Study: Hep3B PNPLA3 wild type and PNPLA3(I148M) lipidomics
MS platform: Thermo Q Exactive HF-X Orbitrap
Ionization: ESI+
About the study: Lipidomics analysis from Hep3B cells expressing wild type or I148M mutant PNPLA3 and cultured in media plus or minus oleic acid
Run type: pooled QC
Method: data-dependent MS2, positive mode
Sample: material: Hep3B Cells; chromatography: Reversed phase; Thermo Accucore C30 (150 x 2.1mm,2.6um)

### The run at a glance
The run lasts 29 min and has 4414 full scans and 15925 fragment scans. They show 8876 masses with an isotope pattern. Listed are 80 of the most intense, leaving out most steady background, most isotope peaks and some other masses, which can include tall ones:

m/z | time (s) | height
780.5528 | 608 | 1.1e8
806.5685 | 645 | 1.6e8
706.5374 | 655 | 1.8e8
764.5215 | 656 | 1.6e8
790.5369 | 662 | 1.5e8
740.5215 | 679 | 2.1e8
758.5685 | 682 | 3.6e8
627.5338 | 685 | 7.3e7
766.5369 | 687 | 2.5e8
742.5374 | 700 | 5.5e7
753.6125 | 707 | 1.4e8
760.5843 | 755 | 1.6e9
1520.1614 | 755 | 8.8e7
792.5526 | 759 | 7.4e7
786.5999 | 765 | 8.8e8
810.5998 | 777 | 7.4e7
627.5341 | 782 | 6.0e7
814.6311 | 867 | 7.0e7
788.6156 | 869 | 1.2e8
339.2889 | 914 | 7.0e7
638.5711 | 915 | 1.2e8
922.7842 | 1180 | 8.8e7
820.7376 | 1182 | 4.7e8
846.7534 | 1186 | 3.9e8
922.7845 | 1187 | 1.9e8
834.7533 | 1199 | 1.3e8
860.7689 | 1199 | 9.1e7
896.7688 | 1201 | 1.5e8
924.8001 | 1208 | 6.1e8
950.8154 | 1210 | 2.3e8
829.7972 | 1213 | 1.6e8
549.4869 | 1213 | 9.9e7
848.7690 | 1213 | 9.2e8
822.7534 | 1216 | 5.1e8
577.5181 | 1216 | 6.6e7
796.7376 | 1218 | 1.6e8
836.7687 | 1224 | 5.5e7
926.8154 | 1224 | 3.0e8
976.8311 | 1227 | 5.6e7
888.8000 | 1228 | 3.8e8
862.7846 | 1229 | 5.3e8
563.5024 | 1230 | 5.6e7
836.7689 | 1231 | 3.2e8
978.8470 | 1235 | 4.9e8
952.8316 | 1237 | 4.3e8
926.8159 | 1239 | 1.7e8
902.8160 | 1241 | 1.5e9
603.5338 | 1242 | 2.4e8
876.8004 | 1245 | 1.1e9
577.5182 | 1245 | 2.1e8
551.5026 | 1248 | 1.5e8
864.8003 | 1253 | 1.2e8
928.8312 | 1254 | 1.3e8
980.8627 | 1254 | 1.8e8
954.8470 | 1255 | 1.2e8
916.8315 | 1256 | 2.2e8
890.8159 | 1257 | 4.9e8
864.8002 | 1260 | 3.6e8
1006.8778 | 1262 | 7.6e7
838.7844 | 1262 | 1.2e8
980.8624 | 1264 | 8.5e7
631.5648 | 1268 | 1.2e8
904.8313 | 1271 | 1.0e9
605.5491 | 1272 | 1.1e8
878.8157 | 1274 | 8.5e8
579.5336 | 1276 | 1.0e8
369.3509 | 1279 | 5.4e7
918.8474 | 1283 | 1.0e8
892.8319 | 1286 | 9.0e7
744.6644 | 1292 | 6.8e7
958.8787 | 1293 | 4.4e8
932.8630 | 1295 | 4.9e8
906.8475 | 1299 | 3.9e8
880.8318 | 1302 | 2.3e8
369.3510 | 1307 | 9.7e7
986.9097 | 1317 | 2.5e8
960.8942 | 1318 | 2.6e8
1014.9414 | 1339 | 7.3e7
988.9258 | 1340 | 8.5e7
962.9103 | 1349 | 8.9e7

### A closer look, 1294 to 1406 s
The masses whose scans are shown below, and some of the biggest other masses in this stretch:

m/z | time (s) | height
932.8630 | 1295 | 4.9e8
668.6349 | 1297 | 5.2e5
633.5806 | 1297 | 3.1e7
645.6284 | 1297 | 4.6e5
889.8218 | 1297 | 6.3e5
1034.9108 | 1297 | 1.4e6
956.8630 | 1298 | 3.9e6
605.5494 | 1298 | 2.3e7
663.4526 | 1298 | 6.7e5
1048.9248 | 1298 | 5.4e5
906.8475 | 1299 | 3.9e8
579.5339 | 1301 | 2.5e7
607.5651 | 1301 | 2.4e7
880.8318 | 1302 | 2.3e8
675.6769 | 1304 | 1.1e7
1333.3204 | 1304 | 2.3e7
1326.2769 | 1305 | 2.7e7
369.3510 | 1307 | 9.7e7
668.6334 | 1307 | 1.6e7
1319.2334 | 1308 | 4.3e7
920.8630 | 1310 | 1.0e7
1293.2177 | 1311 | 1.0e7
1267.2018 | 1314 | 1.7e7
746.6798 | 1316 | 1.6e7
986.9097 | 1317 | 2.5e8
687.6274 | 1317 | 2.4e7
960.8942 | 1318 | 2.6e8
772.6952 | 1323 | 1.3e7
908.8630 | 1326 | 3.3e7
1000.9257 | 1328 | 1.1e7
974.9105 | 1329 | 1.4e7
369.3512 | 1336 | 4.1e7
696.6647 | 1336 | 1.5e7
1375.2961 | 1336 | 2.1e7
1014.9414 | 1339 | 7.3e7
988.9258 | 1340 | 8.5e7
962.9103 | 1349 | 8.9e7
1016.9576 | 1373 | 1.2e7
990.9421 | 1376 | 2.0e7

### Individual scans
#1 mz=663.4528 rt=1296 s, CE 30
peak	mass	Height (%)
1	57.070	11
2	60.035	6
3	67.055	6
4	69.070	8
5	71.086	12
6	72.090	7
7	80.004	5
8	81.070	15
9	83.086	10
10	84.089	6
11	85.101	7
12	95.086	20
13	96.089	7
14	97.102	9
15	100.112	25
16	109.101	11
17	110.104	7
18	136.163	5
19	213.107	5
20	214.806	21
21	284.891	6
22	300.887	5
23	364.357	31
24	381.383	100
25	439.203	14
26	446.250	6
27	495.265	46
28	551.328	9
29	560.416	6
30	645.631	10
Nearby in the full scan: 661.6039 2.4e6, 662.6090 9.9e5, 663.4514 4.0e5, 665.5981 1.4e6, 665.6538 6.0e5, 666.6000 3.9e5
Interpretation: Best ion formula, uncertain: C42H64O4P+. A better scan would help confirm this.

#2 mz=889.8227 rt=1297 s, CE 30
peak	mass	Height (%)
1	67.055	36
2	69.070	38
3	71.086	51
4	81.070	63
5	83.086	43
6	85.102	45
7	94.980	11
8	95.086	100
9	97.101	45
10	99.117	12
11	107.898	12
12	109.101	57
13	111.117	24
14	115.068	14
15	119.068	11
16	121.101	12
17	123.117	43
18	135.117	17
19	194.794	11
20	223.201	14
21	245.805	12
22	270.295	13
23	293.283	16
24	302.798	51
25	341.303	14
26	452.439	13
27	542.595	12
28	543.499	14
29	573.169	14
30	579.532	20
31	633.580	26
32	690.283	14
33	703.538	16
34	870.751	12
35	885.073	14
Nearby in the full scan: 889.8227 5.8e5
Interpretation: Formula: undetermined. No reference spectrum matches.

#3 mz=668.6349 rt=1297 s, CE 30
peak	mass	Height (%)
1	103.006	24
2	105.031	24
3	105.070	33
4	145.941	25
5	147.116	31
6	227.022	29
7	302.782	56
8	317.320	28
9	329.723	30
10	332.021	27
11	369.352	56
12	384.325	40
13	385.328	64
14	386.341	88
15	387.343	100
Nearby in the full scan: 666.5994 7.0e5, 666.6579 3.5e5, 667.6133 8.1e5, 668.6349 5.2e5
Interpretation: Fragments are those of a cholesteryl ester. Mass fits CE 18:1, C45H78O2, as [M+NH4]+.
Peak formulas, by exact mass: 105.070: C8H9+ | 369.352: C27H45+

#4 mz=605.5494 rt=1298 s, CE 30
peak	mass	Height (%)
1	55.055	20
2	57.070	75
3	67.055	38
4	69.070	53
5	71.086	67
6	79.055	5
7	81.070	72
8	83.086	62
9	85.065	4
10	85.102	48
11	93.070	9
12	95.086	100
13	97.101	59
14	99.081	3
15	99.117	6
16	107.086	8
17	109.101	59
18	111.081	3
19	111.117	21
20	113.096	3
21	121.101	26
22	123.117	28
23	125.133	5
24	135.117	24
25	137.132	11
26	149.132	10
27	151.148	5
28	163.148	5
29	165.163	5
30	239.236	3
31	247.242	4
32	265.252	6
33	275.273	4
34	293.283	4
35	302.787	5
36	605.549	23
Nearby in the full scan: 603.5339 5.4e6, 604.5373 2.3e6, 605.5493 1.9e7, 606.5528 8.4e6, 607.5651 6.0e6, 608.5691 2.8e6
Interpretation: Ion C39H73O4+, likely [M+H-H2O]+ of C39H74O5; structure open. Estimated probability 0.96.
Peak formulas, by exact mass: 55.055: C4H7+ | 57.070: C4H9+ | 67.055: C5H7+ | 69.070: C5H9+ | 71.086: C5H11+ | 79.055: C6H7+ | 81.070: C6H9+ | 83.086: C6H11+ | 85.102: C6H13+ | 93.070: C7H9+ | 95.086: C7H11+ | 97.101: C7H13+ | 99.117: C7H15+ | 107.086: C8H11+ | 109.101: C8H13+ | 111.117: C8H15+ | 121.101: C9H13+ | 123.117: C9H15+ | 125.133: C9H17+ | 135.117: C10H15+ | 137.132: C10H17+ | 149.132: C11H17+ | 151.148: C11H19+ | 163.148: C12H19+ | 165.163: C12H21+ | 247.242: C18H31+ | 265.252: C18H33O+ | 605.549: precursor

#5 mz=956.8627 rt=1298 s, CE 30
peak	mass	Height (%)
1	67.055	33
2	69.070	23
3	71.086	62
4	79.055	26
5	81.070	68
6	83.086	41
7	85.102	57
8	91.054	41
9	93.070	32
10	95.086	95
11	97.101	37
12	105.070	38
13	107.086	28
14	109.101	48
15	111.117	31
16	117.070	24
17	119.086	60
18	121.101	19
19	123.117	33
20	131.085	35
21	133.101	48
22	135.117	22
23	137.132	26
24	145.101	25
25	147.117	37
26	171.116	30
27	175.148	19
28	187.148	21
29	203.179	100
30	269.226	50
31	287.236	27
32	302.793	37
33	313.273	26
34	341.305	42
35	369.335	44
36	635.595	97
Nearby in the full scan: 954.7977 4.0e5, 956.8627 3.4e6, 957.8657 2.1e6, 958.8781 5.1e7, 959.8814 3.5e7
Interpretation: Best ion formula, uncertain: C61H114NO6+.
Peak formulas, by exact mass: 67.055: C5H7+ | 69.070: C5H9+ | 71.086: C5H11+ | 79.055: C6H7+ | 81.070: C6H9+ | 83.086: C6H11+ | 85.102: C6H13+ | 91.054: C7H7+ | 93.070: C7H9+ | 95.086: C7H11+ | 97.101: C7H13+ | 105.070: C8H9+ | 107.086: C8H11+ | 109.101: C8H13+ | 111.117: C8H15+ | 117.070: C9H9+ | 119.086: C9H11+ | 121.101: C9H13+ | 123.117: C9H15+ | 131.085: C10H11+ | 133.101: C10H13+ | 135.117: C10H15+ | 137.132: C10H17+ | 145.101: C11H13+ | 147.117: C11H15+ | 171.116: C13H15+ | 175.148: C13H19+ | 187.148: C14H19+ | 203.179: C15H23+ | 269.226: C20H29+ | 341.305: C21H41O3+

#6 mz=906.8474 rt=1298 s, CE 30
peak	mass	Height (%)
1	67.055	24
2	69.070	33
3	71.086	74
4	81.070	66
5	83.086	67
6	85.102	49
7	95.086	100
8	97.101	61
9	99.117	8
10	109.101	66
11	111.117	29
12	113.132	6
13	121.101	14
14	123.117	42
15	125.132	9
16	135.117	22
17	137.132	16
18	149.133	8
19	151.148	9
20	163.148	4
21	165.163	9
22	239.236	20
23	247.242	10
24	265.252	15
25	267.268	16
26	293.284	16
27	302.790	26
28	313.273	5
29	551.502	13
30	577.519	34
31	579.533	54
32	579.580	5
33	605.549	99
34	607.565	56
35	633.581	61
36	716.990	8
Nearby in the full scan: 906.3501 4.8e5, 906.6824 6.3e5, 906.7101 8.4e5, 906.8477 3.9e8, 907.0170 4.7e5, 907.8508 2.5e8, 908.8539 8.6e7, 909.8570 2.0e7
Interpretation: Lipid: TG 54:1 (C57H108O6, [M+NH4]+). Only the total of carbons and double bonds is known.
Peak formulas, by exact mass: 67.055: C5H7+ | 69.070: C5H9+ | 71.086: C5H11+ | 81.070: C6H9+ | 83.086: C6H11+ | 85.102: C6H13+ | 95.086: C7H11+ | 97.101: C7H13+ | 99.117: C7H15+ | 109.101: C8H13+ | 111.117: C8H15+ | 113.132: C8H17+ | 121.101: C9H13+ | 123.117: C9H15+ | 125.132: C9H17+ | 135.117: C10H15+ | 137.132: C10H17+ | 149.133: C11H17+ | 151.148: C11H19+ | 163.148: C12H19+ | 165.163: C12H21+ | 247.242: C18H31+ | 265.252: C18H33O+ | 293.284: C20H37O+ | 313.273: C19H37O3+

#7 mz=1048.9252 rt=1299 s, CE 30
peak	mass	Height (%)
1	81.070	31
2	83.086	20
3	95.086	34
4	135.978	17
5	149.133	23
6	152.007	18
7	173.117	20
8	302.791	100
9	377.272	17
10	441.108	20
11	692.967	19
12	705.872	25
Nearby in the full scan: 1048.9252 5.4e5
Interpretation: Best ion formula, uncertain: C68H122NO6+.

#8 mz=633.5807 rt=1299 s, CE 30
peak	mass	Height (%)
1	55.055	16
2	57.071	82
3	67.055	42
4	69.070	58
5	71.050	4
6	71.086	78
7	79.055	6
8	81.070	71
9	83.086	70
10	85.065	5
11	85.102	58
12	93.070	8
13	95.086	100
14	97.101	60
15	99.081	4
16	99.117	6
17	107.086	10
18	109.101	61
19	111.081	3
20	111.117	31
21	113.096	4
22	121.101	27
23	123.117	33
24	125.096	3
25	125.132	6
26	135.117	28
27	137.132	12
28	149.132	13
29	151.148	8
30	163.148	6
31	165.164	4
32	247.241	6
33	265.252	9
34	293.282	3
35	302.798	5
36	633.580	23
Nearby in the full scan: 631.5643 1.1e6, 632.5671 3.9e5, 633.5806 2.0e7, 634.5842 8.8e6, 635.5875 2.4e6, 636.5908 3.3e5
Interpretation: Composition C41H77O4+; not identified further. Estimated probability 0.93. Class: Glycerolipids.
Peak formulas, by exact mass: 55.055: C4H7+ | 57.071: C4H9+ | 67.055: C5H7+ | 69.070: C5H9+ | 71.086: C5H11+ | 79.055: C6H7+ | 81.070: C6H9+ | 83.086: C6H11+ | 85.065: C5H9O+ | 85.102: C6H13+ | 93.070: C7H9+ | 95.086: C7H11+ | 97.101: C7H13+ | 99.117: C7H15+ | 107.086: C8H11+ | 109.101: C8H13+ | 111.117: C8H15+ | 121.101: C9H13+ | 123.117: C9H15+ | 125.132: C9H17+ | 135.117: C10H15+ | 137.132: C10H17+ | 149.132: C11H17+ | 151.148: C11H19+ | 163.148: C12H19+ | 165.164: C12H21+ | 265.252: C18H33O+ | 633.580: precursor

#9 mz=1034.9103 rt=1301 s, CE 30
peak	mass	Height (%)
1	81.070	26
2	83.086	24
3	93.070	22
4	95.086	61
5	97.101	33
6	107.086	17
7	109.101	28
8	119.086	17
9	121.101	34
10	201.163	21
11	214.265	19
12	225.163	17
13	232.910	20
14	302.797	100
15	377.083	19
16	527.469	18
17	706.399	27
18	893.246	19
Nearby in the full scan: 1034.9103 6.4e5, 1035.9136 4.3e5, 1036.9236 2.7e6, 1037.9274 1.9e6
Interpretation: Composition C67H120NO6+; not identified further. Estimated probability 1.00.
Peak formulas, by exact mass: 81.070: C6H9+ | 83.086: C6H11+ | 93.070: C7H9+ | 95.086: C7H11+ | 97.101: C7H13+ | 107.086: C8H11+ | 109.101: C8H13+ | 119.086: C9H11+ | 121.101: C9H13+

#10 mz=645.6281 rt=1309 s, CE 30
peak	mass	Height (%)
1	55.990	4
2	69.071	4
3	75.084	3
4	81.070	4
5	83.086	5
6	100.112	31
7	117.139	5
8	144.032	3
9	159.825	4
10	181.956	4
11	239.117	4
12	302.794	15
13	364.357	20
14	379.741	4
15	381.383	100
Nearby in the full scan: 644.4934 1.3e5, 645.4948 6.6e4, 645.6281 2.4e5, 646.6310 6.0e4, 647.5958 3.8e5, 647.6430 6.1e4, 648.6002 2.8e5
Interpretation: Composition C42H81N2O2+; not identified further.

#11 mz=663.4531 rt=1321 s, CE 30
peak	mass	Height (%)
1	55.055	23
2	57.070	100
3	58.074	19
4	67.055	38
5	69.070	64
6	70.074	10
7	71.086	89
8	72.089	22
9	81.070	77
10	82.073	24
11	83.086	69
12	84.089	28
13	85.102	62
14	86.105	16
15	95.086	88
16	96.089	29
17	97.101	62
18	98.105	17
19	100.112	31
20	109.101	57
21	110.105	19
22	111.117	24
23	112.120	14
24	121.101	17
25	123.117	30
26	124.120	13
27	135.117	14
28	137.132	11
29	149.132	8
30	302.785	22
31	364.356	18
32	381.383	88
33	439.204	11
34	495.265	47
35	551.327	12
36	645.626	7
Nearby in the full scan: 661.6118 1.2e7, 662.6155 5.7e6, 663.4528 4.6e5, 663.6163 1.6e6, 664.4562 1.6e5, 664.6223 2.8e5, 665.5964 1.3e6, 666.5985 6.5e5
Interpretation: Best ion formula, uncertain: C42H64O4P+. The call may need more than this one scan. Estimated probability 0.81. The spectrum may be mixed.
Peak formulas, by exact mass: 55.055: C4H7+ | 57.070: C4H9+ | 67.055: C5H7+ | 69.070: C5H9+ | 71.086: C5H11+ | 81.070: C6H9+ | 83.086: C6H11+ | 85.102: C6H13+ | 95.086: C7H11+ | 97.101: C7H13+ | 109.101: C8H13+ | 111.117: C8H15+ | 121.101: C9H13+ | 123.117: C9H15+ | 135.117: C10H15+ | 137.132: C10H17+ | 149.132: C11H17+ | 439.204: C26H32O4P+
Ranked candidates for C42H63O4P [M+H]+: Tris(2,4-di-tert-butylphenyl)phosphate, CC(C)(C)c1ccc(OP(=O)(Oc2ccc(C(C)(C)C)cc2C(C)(C)C)Oc2ccc(C(C)(C)C)cc2C(C)(C)C)c(C(C)(C)C)c1, p=0.22 | tris(3,4-ditert-butylphenyl) phosphate, CC(C)(C)c1ccc(OP(=O)(Oc2ccc(C(C)(C)C)c(C(C)(C)C)c2)Oc2ccc(C(C)(C)C)c(C(C)(C)C)c2)cc1C(C)(C)C, p=0.03 | something else, p=0.75

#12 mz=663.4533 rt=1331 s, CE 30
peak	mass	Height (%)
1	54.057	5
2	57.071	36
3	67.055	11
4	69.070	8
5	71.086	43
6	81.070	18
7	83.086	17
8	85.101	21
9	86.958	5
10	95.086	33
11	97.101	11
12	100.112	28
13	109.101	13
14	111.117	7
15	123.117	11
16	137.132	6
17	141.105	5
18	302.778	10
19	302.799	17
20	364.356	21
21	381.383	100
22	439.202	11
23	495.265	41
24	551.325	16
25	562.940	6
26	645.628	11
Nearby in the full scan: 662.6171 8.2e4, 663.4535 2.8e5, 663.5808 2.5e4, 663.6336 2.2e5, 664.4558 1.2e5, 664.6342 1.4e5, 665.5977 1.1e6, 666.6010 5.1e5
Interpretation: Best ion formula, uncertain: C42H64O4P+. A better scan would help confirm this.

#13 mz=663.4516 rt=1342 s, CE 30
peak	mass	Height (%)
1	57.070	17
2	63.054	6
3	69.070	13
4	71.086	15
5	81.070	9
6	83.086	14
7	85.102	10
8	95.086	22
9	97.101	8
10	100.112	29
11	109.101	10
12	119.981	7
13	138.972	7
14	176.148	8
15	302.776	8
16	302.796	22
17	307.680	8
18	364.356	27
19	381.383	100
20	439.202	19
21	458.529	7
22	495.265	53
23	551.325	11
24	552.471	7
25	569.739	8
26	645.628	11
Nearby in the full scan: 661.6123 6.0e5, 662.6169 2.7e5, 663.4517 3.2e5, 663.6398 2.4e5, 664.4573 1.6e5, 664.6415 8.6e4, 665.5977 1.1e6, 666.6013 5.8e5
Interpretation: Ion C42H64O4P+, likely [M+H]+ of C42H63O4P; structure open.

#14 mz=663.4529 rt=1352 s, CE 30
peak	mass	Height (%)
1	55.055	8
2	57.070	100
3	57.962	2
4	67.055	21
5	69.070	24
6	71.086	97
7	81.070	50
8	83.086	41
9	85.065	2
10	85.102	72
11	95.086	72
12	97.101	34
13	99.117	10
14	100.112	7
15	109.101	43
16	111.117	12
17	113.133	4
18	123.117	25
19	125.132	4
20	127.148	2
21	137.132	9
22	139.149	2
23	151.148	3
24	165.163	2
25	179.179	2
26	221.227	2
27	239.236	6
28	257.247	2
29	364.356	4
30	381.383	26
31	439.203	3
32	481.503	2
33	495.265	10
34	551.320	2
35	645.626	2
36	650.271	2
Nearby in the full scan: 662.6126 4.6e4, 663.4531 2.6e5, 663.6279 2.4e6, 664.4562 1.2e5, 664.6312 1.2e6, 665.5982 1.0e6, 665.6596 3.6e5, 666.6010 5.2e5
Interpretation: Ion C42H64O4P+, likely [M+H]+ of C42H63O4P; structure open. A better scan would help confirm this. Estimated probability 0.76. The spectrum may be mixed.
Peak formulas, by exact mass: 55.055: C4H7+ | 57.070: C4H9+ | 67.055: C5H7+ | 69.070: C5H9+ | 71.086: C5H11+ | 81.070: C6H9+ | 83.086: C6H11+ | 85.102: C6H13+ | 95.086: C7H11+ | 97.101: C7H13+ | 99.117: C7H15+ | 109.101: C8H13+ | 111.117: C8H15+ | 123.117: C9H15+ | 125.132: C9H17+ | 137.132: C10H17+
Ranked candidates for C42H63O4P [M+H]+: Tris(2,4-di-tert-butylphenyl)phosphate, CC(C)(C)c1ccc(OP(=O)(Oc2ccc(C(C)(C)C)cc2C(C)(C)C)Oc2ccc(C(C)(C)C)cc2C(C)(C)C)c(C(C)(C)C)c1, p=0.25 | something else, p=0.75

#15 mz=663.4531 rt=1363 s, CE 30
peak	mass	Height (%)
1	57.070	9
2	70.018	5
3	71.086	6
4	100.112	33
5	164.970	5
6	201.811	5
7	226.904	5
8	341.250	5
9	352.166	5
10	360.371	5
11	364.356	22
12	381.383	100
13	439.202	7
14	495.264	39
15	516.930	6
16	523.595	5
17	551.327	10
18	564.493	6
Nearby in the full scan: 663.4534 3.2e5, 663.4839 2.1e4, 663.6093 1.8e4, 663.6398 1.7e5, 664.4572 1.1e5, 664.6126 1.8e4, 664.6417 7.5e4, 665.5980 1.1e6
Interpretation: Ion C42H64O4P+, likely [M+H]+ of C42H63O4P; structure open.

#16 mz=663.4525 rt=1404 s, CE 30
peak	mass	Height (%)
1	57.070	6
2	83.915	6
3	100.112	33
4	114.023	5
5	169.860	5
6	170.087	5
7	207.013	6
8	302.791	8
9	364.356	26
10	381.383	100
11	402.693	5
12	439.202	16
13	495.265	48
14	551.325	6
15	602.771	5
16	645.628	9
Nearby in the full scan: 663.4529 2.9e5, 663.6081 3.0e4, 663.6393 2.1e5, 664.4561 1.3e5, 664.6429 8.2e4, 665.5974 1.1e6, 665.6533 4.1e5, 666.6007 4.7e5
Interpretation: Ion C42H64O4P+, likely [M+H]+ of C42H63O4P; structure open.

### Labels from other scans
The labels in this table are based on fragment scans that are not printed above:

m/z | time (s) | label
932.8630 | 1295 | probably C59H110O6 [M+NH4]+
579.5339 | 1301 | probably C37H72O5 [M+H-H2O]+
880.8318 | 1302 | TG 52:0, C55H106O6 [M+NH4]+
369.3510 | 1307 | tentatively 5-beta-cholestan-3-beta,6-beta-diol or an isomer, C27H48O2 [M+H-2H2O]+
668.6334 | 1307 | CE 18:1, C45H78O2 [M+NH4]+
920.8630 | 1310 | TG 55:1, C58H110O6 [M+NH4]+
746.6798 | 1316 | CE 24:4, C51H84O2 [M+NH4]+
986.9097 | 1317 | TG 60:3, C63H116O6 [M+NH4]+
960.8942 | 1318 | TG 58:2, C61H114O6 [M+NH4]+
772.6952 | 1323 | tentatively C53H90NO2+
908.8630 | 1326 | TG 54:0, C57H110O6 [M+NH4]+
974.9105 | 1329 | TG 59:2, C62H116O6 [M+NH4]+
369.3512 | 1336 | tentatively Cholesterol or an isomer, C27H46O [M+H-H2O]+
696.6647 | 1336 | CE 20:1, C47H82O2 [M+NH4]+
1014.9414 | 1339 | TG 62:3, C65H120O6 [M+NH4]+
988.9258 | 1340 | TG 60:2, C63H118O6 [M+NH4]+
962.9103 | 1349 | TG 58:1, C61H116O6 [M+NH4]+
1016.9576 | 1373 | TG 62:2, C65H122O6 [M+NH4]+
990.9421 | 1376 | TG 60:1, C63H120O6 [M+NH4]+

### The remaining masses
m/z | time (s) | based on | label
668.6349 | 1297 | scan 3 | CE 18:1, C45H78O2 [M+NH4]+
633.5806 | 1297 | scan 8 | C41H77O4+
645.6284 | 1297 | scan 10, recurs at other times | probably C42H81N2O2+ (perhaps background, or a peak's tail)
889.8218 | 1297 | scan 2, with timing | probably [M+H]+ of the molecule that gives 906.8475 (TG 54:1)
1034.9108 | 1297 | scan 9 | C67H120NO6+
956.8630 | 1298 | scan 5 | tentatively C61H114NO6+
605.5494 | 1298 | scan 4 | probably C39H74O5 [M+H-H2O]+
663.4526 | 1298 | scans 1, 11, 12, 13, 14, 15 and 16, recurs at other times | probably C42H63O4P [M+H]+ (perhaps background, or a peak's tail)
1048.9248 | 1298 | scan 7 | tentatively C68H122NO6+
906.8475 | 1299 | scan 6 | TG 54:1, C57H108O6 [M+NH4]+
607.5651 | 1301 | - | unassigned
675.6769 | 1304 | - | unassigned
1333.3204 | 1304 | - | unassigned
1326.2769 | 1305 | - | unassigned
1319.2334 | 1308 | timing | probably [2M+NH4]+ of the molecule that gives 668.6334 (CE 18:1)
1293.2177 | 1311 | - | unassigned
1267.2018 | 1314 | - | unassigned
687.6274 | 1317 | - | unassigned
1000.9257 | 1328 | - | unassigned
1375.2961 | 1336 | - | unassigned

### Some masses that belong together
- At 1299 s, 2 masses probably come from one molecule, TG 54:1 (C57H108O6): 906.8475 [M+NH4]+ and 889.8218 [M+H]+.
- At 1307 s, 2 masses probably come from one molecule, CE 18:1 (C45H78O2): 668.6334 [M+NH4]+ and 1319.2334 [2M+NH4]+.